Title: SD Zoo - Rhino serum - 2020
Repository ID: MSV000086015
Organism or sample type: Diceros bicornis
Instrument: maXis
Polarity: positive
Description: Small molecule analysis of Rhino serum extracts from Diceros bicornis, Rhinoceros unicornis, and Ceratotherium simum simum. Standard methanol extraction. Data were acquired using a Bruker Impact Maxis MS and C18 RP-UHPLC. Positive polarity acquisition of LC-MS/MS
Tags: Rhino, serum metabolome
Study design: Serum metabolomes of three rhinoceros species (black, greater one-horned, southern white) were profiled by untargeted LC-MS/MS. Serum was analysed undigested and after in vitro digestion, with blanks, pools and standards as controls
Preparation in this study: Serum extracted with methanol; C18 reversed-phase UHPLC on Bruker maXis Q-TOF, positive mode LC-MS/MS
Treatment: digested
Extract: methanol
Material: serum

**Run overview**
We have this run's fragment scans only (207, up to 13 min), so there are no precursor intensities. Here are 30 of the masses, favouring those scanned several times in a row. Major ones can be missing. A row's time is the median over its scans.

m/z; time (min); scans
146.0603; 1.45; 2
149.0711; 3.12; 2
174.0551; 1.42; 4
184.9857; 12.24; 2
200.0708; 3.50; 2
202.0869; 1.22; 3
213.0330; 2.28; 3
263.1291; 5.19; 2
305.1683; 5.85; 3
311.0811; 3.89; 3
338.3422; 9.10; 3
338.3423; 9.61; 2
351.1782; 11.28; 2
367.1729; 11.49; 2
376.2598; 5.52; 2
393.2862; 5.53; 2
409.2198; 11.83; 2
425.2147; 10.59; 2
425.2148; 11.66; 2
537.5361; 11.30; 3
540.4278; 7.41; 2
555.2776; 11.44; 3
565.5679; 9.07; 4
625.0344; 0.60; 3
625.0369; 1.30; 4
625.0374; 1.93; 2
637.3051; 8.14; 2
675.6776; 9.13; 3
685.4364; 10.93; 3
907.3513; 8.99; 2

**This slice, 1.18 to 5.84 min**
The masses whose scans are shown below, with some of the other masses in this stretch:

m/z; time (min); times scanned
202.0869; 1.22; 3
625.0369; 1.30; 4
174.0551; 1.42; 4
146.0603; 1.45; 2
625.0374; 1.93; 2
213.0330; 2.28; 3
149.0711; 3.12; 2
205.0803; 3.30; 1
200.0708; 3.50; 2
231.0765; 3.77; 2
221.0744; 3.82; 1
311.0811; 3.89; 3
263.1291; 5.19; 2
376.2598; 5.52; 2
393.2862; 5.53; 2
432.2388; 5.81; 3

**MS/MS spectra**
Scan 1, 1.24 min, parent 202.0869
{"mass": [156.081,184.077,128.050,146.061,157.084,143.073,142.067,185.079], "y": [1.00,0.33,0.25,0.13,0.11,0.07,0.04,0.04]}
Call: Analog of 1-Methylindole-3-carboxylic acid (Cn1cc(C(=O)O)c2ccccc21); mass difference +26.0157, +C2H2. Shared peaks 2, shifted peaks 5. Formula C12H11NO2, [M+H]+. Reads as C2H2 more (two carbons and a double bond). Treat the relationship as a lead only.
Fragment ions:
  184.077 = C12H10NO+ loss of H2O
  156.081 = C11H10N+ loss of CH2O2
  146.061 = C9H8NO+ loss of C3H4O
  128.050 = C9H6N+ loss of C3H6O2

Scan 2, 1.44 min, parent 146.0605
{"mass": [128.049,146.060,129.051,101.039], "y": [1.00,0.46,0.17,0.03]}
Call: The ion is C9H8NO+. Likely class: Isoquinolines and derivatives. Possibly formed in the source.
Fragment ions:
  146.060 = C9H8NO+ precursor
  128.049 = C9H6N+ loss of H2O

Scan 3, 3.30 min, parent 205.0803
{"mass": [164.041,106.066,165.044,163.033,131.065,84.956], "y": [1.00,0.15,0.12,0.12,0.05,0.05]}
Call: C11H13N2S+; most likely C11H12N2S as [M+H]+. No structure assigned.
Fragment ions:
  164.041 = C8H8N2S+•
  163.033 = C8H7N2S+ loss of C3H6
  106.066 = C7H8N+ loss of C4H5NS
Structure candidates for C11H12N2S [M+H]+, most likely first:
  6-methyl-2-prop-2-enylsulfanyl-1H-benzimidazole, C=CCSc1nc2ccc(C)cc2[nH]1: 38%
  4-methyl-2-prop-2-enylsulfanyl-1H-benzimidazole, C=CCSc1nc2c(C)cccc2[nH]1: 4%
  something else: 58%

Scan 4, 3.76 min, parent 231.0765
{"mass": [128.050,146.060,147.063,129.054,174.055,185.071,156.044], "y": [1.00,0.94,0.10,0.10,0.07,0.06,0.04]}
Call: C12H11N2O3+; most likely C12H10N2O3 as [M+H]+. No structure assigned. Likely class: Carboxylic acids and derivatives.
Fragment ions:
  185.071 = C11H9N2O+ loss of CH2O2
  174.055 = C10H8NO2+ loss of C2H3NO
  146.060 = C9H8NO+ loss of C3H3NO2
  128.050 = C9H6N+ loss of C3H5NO3
Structure candidates for C12H10N2O3 [M+H]+, most likely first:
  2-(quinoline-2-carbonylamino)acetic acid, O=C(O)CNC(=O)c1ccc2ccccc2n1: 48%
  2-(isoquinoline-1-carbonylamino)acetic acid, O=C(O)CNC(=O)c1nccc2ccccc12 (in silico): 4%
  something else: 48%

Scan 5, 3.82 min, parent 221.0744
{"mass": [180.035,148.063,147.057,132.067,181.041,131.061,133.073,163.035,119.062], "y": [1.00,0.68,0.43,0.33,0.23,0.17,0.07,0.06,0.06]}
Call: Best formula C11H12N2OS as [M+H]+; not identified further.
Fragment ions:
  180.035 = C8H8N2OS+•
  148.063 = C8H8N2O+•
  147.057 = C8H7N2O+ loss of C3H6S
  131.061 = C8H7N2+ loss of C3H6OS

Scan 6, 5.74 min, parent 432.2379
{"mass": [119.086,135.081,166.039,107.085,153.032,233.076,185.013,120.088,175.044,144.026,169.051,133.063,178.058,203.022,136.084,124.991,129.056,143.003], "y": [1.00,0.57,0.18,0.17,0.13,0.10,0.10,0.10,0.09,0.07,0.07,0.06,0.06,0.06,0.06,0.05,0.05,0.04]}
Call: The ion is C24H34NO6+.
Fragment ions:
  169.051 = C8H9O4+
  135.081 = C9H11O+
  129.056 = C6H9O3+
  119.086 = C9H11+
  107.085 = C8H11+

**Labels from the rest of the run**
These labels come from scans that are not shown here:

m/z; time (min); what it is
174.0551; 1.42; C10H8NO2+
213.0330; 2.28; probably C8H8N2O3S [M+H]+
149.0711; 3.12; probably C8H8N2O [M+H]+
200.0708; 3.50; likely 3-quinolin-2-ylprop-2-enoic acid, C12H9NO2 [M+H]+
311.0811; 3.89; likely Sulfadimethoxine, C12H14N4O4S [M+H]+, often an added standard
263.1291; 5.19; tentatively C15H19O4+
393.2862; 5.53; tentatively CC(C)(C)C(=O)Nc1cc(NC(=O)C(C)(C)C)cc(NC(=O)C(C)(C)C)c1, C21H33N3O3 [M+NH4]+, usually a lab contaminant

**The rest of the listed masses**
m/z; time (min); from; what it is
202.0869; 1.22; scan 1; probably C12H11NO2 [M+H]+
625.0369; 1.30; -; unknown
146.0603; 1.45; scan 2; C9H8NO+
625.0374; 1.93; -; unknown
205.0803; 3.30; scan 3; probably C11H12N2S [M+H]+
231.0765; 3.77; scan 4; probably C12H10N2O3 [M+H]+
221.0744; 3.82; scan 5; probably C11H12N2OS [M+H]+
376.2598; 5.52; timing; probably [M+H]+ of the molecule that gives 393.2862 (C21H33N3O3), usually a lab contaminant
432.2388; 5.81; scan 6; C24H34NO6+

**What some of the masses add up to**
- At 5.53 min, 2 masses probably come from one molecule, tentatively CC(C)(C)C(=O)Nc1cc(NC(=O)C(C)(C)C)cc(NC(=O)C(C)(C)C)c1 (C21H33N3O3), usually a lab contaminant: 393.2862 [M+NH4]+ and 376.2598 [M+H]+.